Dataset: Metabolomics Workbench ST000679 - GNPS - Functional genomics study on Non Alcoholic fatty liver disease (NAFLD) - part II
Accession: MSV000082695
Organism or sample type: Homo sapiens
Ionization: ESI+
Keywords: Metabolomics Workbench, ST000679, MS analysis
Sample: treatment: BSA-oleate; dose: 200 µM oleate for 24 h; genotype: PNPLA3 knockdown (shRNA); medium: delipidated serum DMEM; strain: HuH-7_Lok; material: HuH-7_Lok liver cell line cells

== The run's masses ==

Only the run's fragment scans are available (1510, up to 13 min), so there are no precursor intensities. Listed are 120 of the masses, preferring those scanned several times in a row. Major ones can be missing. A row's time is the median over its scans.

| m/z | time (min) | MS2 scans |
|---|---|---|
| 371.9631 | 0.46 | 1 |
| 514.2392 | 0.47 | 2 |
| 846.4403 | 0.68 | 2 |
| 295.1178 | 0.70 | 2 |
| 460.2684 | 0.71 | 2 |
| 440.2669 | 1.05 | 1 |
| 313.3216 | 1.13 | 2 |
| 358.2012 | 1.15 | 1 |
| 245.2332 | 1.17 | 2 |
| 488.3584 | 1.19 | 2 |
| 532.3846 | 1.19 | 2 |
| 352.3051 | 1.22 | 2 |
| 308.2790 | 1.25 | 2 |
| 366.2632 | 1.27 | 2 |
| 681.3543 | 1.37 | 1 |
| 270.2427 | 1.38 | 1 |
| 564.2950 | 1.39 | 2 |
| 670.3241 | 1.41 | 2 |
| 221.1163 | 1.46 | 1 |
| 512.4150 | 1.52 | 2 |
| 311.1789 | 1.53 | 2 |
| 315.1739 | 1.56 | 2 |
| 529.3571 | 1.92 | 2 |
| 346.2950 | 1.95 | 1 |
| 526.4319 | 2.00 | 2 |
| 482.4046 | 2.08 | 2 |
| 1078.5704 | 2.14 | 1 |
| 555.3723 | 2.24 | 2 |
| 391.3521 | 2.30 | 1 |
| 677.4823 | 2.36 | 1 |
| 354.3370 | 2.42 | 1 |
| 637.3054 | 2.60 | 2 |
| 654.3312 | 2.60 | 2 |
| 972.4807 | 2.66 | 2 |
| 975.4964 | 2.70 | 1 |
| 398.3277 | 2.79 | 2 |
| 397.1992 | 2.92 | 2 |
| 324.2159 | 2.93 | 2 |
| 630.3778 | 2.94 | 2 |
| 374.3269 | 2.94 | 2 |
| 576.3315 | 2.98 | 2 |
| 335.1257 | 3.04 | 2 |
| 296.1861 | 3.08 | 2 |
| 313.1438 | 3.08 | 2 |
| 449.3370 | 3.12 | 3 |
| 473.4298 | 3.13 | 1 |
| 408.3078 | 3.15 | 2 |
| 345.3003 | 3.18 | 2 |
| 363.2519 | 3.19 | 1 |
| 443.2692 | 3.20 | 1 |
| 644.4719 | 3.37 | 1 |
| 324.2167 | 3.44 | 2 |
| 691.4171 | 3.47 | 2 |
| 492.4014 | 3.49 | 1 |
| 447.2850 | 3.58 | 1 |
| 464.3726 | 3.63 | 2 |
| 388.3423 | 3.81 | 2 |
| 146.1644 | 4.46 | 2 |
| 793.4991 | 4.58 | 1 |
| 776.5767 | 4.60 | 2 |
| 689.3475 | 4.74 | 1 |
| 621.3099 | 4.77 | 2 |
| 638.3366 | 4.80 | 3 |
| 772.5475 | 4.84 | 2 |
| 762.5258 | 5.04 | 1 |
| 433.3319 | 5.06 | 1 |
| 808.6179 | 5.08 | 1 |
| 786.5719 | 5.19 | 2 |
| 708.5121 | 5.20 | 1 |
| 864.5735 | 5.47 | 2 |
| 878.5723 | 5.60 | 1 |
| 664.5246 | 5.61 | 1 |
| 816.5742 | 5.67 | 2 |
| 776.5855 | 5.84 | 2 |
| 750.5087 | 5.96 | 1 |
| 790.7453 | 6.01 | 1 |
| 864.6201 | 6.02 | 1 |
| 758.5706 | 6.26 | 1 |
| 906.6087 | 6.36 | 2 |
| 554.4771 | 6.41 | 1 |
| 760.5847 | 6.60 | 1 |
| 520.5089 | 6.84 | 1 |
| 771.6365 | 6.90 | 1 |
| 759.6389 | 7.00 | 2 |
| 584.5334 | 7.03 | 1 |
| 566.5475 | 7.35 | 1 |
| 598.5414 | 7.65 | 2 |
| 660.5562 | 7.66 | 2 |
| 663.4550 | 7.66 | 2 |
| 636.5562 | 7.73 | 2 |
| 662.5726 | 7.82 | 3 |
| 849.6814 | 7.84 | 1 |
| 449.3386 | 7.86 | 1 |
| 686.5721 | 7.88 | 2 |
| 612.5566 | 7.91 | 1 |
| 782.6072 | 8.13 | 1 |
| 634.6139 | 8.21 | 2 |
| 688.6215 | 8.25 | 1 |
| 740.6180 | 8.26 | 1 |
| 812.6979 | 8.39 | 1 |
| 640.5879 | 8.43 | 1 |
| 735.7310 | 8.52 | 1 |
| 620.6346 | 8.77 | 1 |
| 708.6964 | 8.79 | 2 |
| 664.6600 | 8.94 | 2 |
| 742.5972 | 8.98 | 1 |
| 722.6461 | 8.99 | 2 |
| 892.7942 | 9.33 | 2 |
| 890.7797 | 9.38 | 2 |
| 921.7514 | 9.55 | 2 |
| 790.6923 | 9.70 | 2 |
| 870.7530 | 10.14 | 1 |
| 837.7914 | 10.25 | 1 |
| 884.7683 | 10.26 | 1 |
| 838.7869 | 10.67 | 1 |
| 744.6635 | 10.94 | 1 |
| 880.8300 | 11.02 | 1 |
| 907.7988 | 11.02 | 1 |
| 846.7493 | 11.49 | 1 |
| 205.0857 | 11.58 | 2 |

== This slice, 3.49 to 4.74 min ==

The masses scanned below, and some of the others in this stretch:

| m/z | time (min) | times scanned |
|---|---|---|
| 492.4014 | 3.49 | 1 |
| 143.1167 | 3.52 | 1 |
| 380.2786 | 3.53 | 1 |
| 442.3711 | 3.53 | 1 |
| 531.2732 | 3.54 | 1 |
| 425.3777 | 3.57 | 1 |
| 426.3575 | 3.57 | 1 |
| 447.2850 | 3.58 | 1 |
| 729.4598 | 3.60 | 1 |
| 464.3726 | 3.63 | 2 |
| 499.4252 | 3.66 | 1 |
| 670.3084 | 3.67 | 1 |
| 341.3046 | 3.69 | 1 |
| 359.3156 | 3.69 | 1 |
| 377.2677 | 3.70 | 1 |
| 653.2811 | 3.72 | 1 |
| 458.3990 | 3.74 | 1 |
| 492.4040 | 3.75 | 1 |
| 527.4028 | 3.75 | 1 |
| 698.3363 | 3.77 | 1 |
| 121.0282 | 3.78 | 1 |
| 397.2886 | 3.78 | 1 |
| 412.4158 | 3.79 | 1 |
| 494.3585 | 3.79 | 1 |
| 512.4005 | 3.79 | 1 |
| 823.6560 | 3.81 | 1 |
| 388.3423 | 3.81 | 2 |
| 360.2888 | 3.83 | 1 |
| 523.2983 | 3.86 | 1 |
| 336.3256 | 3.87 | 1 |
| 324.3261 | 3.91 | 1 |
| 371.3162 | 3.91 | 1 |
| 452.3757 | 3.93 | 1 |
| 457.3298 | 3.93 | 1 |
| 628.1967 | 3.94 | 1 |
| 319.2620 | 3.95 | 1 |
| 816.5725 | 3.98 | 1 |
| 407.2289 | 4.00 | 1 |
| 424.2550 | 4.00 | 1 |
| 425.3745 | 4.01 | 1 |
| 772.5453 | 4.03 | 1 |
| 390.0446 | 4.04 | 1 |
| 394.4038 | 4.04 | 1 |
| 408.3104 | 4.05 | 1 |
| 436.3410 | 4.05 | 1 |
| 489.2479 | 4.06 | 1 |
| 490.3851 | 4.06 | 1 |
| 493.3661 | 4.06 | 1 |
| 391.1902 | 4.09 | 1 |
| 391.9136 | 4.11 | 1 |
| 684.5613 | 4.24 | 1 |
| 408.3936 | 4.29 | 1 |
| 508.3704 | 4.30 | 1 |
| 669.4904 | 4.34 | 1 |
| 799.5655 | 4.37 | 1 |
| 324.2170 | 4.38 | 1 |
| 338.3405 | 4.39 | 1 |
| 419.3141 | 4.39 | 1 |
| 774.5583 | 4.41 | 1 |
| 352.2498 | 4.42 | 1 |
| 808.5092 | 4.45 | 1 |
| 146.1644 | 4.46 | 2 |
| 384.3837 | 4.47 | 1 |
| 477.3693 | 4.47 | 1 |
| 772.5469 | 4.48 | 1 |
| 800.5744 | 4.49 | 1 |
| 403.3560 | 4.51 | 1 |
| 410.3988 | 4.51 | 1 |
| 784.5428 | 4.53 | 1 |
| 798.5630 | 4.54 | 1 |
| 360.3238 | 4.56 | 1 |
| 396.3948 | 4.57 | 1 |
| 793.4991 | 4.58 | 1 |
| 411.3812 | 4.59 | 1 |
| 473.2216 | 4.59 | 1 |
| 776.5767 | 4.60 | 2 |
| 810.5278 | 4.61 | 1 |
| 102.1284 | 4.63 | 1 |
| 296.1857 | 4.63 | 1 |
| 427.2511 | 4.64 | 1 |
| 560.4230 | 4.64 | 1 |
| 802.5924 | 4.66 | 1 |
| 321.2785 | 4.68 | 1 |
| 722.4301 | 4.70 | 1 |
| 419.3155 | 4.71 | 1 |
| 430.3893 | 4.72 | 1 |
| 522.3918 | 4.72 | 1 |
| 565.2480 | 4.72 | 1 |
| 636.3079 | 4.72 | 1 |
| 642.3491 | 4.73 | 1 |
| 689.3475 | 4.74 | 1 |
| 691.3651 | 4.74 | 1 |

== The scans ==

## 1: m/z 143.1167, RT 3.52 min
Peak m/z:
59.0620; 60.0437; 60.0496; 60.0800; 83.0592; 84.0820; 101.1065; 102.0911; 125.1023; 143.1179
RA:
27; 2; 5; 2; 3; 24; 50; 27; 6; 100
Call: Assigned product ions: 102.0911 C5H12NO+, 101.1065 C5H13N2+. Composition C7H15N2O+; not identified further. Confidence 0.97.

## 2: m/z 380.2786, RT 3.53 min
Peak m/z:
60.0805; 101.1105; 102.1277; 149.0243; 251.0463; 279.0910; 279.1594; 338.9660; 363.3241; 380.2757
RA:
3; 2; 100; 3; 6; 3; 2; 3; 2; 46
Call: By mass alone: 102.1277 C6H16N+. Formula candidates: C22H38NO4+ 0.66. The first would be C22H37NO4 as [M+H]+.

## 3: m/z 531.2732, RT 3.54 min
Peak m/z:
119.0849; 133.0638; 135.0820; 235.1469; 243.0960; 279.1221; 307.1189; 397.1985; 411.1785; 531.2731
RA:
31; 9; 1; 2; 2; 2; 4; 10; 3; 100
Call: By mass alone: 119.0849 C9H11+. Formula candidates: C25H43N2O8S+ 0.11.

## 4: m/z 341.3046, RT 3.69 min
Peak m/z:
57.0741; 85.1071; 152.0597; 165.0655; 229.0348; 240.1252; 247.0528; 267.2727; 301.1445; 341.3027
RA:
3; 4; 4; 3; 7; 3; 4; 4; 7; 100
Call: Tentative composition C21H41O3+.

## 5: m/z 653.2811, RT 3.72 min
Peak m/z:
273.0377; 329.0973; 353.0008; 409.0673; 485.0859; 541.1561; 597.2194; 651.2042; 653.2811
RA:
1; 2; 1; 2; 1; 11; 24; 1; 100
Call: Assigned ions: 597.2194 C32H32F3N2O6+, 541.1561 C28H24F3N2O6+. Level 4: C36H40F3N2O6+.

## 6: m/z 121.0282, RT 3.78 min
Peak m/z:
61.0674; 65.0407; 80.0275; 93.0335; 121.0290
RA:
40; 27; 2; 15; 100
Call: Precursor loses CO to 93.0335. Composition C7H5O2+; not identified further.

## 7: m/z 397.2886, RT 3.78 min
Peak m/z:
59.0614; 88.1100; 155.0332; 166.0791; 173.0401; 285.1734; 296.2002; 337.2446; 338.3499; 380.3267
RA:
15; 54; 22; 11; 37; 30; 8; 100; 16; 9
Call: By mass alone: 59.0614 C2H7N2+.

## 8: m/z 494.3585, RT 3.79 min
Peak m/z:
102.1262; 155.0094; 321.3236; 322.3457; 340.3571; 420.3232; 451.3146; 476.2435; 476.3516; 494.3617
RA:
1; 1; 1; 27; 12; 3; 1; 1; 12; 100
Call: Peaks explained: 476.3516 C25H51NO5P+, 322.3457 C22H44N+. [M+H]+ of LPE O-20:1, C25H52NO6P. Confidence 0.91.

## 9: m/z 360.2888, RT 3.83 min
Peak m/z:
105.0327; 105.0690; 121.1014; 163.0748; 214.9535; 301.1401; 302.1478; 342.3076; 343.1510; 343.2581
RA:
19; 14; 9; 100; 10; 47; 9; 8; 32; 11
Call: Tentative composition C23H38NO2+. This scan alone may not settle the call. Confidence 0.81.

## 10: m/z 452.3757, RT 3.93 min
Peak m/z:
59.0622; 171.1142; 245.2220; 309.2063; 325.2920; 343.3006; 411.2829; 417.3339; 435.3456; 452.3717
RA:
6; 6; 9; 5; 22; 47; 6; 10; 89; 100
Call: Fragments: 435.3456 C27H47O4+, 417.3339 C27H45O3+, 343.3006 C24H39O+, 309.2063 C18H29O4+. Probably MG 24:4, C27H46O4, as [M+NH4]+. Confidence 0.88.

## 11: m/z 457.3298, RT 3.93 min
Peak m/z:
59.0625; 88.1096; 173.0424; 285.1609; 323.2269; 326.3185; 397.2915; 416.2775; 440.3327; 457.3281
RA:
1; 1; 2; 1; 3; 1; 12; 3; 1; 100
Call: Comes out with scan 10, and the two masses fit one molecule, C27H46O4, as [M+NH4]+ there and [M+Na]+ here. So this ion is probably C27H46NaO4+.

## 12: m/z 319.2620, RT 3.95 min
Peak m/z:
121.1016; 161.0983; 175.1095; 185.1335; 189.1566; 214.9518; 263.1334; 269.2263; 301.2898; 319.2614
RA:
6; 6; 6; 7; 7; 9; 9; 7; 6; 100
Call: Assigned ions: 269.2263 C20H29+, 121.1016 C9H13+. Tentative composition C21H35O2+.

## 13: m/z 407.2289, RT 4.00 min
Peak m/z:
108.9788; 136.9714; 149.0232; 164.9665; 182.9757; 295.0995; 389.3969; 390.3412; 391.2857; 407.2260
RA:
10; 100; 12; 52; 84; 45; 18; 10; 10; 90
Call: Composition C20H39O4S2+; not identified further. This ion alone may not settle the call.

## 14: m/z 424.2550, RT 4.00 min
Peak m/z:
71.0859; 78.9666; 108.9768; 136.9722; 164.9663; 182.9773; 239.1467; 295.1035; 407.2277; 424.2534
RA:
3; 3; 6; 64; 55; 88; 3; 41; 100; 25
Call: Assigned product ions: 407.2277 C20H39O4S2+, 295.1035 C12H23O4S2+, 182.9773 C4H7O4S2+, 136.9722 C3H5O2S2+, 108.9768 C2H5OS2+. Ion C20H42NO4S2+, likely [M+NH4]+ of C20H38O4S2; structure open. Confidence 0.95.
Possible structures for C20H38O4S2 [M+NH4]+ (probability):
- 29% CCCCC(CC)COC(=O)CSSCC(=O)OCC(CC)CCCC
- 14% CC(C)CCCCCOC(=O)CSSCC(=O)OCCCCCC(C)C
- 7% octyl 2-[(2-octoxy-2-oxoethyl)disulfanyl]acetate, CCCCCCCCOC(=O)CSSCC(=O)OCCCCCCCC
- 4% CCCCC(C)CCOC(=O)CSSCC(=O)OCCC(C)CCCC
- 3% CC(C)CCC(C)COC(=O)CSSCC(=O)OCC(C)CCC(C)C
- 43% something else

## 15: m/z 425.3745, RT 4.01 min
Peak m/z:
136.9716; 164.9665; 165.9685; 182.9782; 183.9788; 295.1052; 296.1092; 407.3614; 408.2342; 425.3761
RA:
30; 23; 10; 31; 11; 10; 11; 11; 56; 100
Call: Tentative composition C30H49O+. This scan alone may not settle the call. Some main peaks are unassigned, so the spectrum may be mixed.

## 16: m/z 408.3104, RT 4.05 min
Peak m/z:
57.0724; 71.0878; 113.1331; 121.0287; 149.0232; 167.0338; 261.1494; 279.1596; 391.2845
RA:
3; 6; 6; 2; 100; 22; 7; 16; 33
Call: Precursor loses NH3 to 391.2845. Fragment formulas: 391.2845 C24H39O4+, 279.1596 C16H23O4+, 167.0338 C8H7O4+, 149.0232 C8H5O3+. Ion C24H42NO4+, likely [M+NH4]+ of C24H38O4; structure open. Confidence 0.87.

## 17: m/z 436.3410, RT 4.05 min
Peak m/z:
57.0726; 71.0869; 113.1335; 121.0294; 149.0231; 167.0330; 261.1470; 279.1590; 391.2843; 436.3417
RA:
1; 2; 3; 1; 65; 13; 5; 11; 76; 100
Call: Peaks explained: 391.2843 C24H39O4+, 167.0330 C8H7O4+, 149.0231 C8H5O3+. Ion C26H46NO4+, likely [M+NH4]+ of C26H42O4; structure open. Confidence 0.94.

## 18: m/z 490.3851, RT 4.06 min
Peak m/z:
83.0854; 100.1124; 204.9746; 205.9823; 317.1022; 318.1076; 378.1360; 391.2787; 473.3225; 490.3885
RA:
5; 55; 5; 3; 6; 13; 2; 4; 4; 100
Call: Tentative composition C30H52NO4+. This scan alone may not settle the call. Confidence 0.71.

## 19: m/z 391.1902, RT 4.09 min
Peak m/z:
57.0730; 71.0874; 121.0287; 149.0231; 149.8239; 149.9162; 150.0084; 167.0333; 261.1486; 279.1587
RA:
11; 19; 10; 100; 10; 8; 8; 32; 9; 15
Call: Formula candidates: C25H27O4+ 0.58. The first would be C25H26O4 as [M+H]+. If C25H27O4+: assigned product ions: 167.0333 C8H7O4+, 149.0231 C8H5O3+. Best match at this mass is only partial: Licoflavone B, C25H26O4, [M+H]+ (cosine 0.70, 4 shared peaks).

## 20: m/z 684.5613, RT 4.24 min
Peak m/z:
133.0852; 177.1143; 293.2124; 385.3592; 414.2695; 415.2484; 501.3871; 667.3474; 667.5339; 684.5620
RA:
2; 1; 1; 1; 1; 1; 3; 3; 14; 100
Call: Precursor loses NH3 to 667.5339. Ion C36H78NO10+, likely [M+NH4]+ of C36H74O10; structure open. This scan alone may not settle the call. Confidence 0.79.
Possible structures for C36H74O10 [M+NH4]+ (probability):
- 39% CCCCCCCCCCCCCCCCCCOCCOCCOCCOCCOCCOCCOCCOCCOCCO
- 61% something else

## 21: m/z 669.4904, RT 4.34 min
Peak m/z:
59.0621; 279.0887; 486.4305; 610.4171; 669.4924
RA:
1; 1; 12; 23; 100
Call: Precursor loses C3H9N to 610.4171. Ion C35H71N2NaO6P+, likely [M+Na]+ of C35H71N2O6P; structure open. Confidence 0.84. Likely class: Sphingolipids.

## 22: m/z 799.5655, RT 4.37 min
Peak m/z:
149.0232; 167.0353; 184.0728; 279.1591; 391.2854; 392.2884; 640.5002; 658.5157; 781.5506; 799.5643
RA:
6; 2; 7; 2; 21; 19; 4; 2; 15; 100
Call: A weak lead: PC 36:4;O, C44H80NO9P, [M+H]+. The selected precursor is its M+1 isotope peak. Confidence 0.57.

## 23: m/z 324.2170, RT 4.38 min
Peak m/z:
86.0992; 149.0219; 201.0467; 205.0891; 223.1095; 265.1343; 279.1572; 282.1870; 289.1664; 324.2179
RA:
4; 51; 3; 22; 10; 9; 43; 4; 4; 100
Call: Composition C18H30NO4+; not identified further. This scan alone may not settle the call.

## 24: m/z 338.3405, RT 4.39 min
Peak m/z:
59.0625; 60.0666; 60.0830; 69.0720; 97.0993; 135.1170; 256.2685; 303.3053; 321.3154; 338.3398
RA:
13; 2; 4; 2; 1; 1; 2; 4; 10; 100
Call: Precursor loses NH3 to 321.3154, H2O + NH3 to 303.3053. Assigned ions: 321.3154 C22H41O+, 303.3053 C22H39+. Composition C22H44NO+; not identified further.

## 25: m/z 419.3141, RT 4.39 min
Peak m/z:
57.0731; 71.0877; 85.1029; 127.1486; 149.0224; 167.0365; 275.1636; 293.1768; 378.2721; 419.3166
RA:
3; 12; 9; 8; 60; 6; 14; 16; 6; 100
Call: By mass alone: 127.1486 C9H19+. Formula candidates: C26H43O4+ 0.19. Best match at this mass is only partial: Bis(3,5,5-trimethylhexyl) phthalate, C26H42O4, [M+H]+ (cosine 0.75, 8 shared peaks).

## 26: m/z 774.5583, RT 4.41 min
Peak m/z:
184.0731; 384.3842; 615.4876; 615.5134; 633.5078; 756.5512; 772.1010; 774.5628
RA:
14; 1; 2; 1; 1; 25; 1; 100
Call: Precursor loses H2O to 756.5512. Peaks explained: 756.5512 C42H79NO8P+, 615.4876 C39H68O3P+, 184.0731 C5H15NO4P+. Probably PC 34:2;O, C42H80NO9P, as [M+H]+. Confidence 0.74.

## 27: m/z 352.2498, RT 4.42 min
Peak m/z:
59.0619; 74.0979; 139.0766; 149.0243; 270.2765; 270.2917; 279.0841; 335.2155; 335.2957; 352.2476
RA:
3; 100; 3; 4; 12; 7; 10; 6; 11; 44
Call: Tentative composition C20H34NO4+. This scan alone may not settle the call.

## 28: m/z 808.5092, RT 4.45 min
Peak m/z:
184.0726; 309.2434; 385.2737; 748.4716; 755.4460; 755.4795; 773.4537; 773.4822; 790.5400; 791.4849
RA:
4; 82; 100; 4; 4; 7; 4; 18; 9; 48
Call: Precursor loses NH3 to 791.4849. Peaks explained: 791.4849 C44H72O10P+, 309.2434 C19H33O3+. Tentative composition C44H75NO10P+.

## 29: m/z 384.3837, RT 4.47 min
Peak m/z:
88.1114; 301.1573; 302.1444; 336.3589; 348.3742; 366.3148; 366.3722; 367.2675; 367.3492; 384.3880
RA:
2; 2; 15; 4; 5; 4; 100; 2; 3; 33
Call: Precursor loses H2O to 366.3722. Formula candidates: C24H50NO2+ 0.96. The first would be C24H49NO2 as [M+H]+.

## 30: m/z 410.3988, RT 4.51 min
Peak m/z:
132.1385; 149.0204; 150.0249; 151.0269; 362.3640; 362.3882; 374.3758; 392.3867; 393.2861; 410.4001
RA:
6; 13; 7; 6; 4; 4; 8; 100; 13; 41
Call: Assigned product ions: 392.3867 C26H50NO+, 132.1385 C7H18NO+. A weak lead: SPB 26:2;O2, C26H51NO2, [M+H]+. Confidence 0.77.

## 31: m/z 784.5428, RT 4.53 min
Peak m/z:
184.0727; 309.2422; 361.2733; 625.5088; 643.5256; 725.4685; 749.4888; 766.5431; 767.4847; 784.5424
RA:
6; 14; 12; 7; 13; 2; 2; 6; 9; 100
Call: Precursor loses C3H9N to 725.4685, C2H8NO4P to 643.5256.

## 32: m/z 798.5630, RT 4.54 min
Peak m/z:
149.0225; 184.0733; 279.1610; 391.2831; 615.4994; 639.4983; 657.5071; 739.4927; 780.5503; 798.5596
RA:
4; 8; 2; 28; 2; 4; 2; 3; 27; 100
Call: Precursor loses H2O to 780.5503, C3H9N to 739.4927. Fragment formulas: 780.5503 C44H79NO8P+, 391.2831 C24H39O4+, 184.0733 C5H15NO4P+, 149.0225 C8H5O3+. Ion C44H81NO9P+, likely [M+H]+ of C44H80NO9P; structure open. Confidence 0.88. Likely class: Glycerophospholipids.

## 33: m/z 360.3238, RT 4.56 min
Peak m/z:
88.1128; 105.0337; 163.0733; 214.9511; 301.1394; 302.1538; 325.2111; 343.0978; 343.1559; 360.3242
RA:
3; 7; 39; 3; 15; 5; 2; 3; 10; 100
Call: Composition C22H43NNaO+; not identified further. This ion alone may not settle the call.

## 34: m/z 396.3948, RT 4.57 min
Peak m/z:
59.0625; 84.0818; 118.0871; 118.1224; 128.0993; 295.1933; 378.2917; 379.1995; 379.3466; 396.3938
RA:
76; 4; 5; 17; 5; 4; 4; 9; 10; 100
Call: By mass alone: 118.1224 C6H16NO+, 118.0871 C5H12NO2+, 84.0818 C5H10N+.

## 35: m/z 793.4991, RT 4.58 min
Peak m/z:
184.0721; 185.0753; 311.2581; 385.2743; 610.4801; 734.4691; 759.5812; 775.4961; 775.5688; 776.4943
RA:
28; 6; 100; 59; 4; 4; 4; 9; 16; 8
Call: Assigned ions: 775.4961 C44H72O9P+, 385.2743 C25H37O3+, 311.2581 C19H35O3+. Tentative composition C44H74O10P+.

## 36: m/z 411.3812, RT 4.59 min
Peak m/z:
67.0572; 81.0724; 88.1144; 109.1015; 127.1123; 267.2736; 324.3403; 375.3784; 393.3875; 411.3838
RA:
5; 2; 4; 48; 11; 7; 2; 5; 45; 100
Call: Tentative composition C26H51O3+. This scan alone may not settle the call. Confidence 0.77.

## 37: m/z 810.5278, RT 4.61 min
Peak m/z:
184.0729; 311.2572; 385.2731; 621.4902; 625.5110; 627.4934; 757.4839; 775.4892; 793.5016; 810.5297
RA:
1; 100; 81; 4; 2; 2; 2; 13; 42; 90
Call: Ion C44H77NO10P+, likely [M+NH4]+ of C44H73O10P; structure open. Confidence 0.98.

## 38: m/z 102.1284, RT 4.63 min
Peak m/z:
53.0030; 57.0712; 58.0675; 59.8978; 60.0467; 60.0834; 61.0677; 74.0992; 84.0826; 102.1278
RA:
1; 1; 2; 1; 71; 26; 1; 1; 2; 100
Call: Tentative composition C6H16N+.

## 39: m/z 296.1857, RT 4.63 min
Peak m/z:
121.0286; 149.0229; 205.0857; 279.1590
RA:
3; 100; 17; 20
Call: Precursor loses NH3 to 279.1590. Fragment formulas: 279.1590 C16H23O4+, 149.0229 C8H5O3+. Likely Dibutyl phthalate, CCCCOC(=O)c1ccccc1C(=O)OCCCC or a close isomer (C16H22O4, [M+NH4]+). Confidence 0.90. Likely class: Benzene and substituted derivatives.
Possible structures for C16H22O4 [M+NH4]+ (probability):
- 45% Dibutyl phthalate, CCCCOC(=O)c1ccccc1C(=O)OCCCC
- 3% Diisobutyl phthalate, CC(C)COC(=O)c1ccccc1C(=O)OCC(C)C
- 52% something else

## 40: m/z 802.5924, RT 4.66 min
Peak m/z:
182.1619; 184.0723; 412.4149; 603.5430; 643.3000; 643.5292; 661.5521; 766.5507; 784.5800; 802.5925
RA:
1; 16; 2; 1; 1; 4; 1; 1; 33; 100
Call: Precursor loses H2O to 784.5800. Tentative composition C44H85NO9P+. This scan alone may not settle the call.

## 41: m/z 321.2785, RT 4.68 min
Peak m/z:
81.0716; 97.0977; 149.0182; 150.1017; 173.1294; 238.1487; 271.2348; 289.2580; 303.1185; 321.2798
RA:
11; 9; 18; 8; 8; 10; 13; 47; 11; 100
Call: Unassigned.

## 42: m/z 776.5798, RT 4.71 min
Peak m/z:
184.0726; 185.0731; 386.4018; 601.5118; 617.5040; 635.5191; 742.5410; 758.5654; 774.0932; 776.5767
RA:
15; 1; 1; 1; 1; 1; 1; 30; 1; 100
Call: A weak lead: PC 34:1;O, C42H82NO9P, [M+H]+. This ion alone may not settle the call. Confidence 0.58.

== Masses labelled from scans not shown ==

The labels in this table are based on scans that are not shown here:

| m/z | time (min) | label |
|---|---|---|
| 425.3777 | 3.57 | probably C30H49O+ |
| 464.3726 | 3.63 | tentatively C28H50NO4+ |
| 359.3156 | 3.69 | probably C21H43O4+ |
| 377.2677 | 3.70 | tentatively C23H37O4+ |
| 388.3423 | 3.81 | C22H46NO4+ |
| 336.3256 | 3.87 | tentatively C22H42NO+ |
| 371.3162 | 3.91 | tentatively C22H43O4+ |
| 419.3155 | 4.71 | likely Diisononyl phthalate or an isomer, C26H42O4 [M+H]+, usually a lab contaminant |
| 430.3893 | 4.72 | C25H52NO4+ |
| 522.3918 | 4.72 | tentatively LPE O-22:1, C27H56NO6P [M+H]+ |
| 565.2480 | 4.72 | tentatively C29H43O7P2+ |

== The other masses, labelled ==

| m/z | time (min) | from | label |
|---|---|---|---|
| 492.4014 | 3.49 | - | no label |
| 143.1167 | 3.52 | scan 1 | C7H15N2O+ |
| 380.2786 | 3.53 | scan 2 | no label |
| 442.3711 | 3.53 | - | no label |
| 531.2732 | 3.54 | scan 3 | no label |
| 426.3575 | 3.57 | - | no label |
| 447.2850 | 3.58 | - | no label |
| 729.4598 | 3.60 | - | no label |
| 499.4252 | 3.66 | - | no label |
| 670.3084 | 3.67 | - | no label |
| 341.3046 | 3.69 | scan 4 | tentatively C21H41O3+ |
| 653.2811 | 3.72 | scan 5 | C36H40F3N2O6+ |
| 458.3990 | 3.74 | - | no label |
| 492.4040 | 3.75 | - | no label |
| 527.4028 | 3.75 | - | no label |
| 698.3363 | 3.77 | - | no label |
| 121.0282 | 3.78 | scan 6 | probably C7H5O2+ |
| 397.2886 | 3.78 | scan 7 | no label |
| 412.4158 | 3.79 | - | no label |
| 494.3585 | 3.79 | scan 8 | LPE O-20:1, C25H52NO6P [M+H]+ |
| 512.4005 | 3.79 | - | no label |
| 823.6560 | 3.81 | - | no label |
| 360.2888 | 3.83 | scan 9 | tentatively C23H38NO2+ |
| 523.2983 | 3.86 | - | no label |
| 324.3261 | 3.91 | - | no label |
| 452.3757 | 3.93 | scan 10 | likely MG 24:4, C27H46O4 [M+NH4]+ |
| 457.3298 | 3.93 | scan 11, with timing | probably [M+Na]+ of the molecule that gives 452.3757 (likely MG 24:4) |
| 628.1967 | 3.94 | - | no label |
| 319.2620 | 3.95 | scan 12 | tentatively C21H35O2+ |
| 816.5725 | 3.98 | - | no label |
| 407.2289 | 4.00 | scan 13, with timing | probably [M+H]+ of the molecule that gives 424.2550 (C20H38O4S2) |
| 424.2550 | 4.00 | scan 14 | probably C20H38O4S2 [M+NH4]+ |
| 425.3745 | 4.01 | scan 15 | tentatively C30H49O+ (the spectrum may be mixed) |
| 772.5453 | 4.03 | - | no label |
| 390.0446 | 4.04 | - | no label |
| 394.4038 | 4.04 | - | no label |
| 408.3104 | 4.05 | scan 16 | probably C24H38O4 [M+NH4]+ |
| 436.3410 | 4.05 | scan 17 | probably C26H42O4 [M+NH4]+ |
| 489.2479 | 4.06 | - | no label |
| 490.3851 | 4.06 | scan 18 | tentatively C30H52NO4+ |
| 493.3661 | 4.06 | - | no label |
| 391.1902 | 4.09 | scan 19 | no label |
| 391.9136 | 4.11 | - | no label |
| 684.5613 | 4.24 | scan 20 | probably C36H74O10 [M+NH4]+ |
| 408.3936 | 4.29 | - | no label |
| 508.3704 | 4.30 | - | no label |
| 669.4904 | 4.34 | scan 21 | probably C35H71N2O6P [M+Na]+ |
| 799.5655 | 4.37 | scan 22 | perhaps an isotope peak of C44H81NO9P+ |
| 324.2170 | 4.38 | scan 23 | probably C18H30NO4+ |
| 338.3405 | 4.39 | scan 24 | probably C22H44NO+ |
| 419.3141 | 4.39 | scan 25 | no label |
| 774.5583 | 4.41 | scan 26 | likely PC 34:2;O, C42H80NO9P [M+H]+ |
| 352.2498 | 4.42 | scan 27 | tentatively C20H34NO4+ |
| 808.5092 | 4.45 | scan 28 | tentatively C44H75NO10P+ |
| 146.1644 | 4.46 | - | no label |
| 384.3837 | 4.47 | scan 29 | no label |
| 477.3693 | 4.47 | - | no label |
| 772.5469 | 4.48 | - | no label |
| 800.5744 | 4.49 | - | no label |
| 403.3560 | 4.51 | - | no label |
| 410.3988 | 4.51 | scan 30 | tentatively SPB 26:2;O2, C26H51NO2 [M+H]+ |
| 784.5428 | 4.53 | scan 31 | no label |
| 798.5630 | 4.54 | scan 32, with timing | probably C44H80NO9P [M+H]+, though it may just be [M+Na]+ of the molecule that gives 776.5767 (tentatively PC 34:1;O) |
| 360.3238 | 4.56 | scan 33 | probably C22H43NNaO+ |
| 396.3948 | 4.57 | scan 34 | no label |
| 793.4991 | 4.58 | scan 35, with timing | probably [M+H]+ of the molecule that gives 810.5278 (C44H73O10P) |
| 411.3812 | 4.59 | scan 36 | tentatively C26H51O3+ |
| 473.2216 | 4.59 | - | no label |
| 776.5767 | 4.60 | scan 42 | tentatively PC 34:1;O, C42H82NO9P [M+H]+ |
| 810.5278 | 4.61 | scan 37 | probably C44H73O10P [M+NH4]+ |
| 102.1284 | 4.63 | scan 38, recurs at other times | tentatively C6H16N+ (perhaps background, or a peak's tail) |
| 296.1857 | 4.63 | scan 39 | likely Dibutyl phthalate or an isomer, C16H22O4 [M+NH4]+, usually a lab contaminant |
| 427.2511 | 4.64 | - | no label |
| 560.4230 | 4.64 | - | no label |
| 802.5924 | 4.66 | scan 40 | tentatively C44H85NO9P+ |
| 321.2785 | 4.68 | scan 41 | no label |
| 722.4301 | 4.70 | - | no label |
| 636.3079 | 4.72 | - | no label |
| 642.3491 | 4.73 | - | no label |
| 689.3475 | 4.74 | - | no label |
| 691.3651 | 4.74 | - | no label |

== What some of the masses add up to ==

- At 3.93 min, 2 masses probably come from one molecule, likely MG 24:4 (C27H46O4): 452.3757 [M+NH4]+ and 457.3298 [M+Na]+.
- At 4.00 min, 2 masses probably come from one molecule, C20H38O4S2: 424.2550 [M+NH4]+ and 407.2289 [M+H]+.
- At 4.61 min, 2 masses probably come from one molecule, C44H73O10P: 810.5278 [M+NH4]+ and 793.4991 [M+H]+.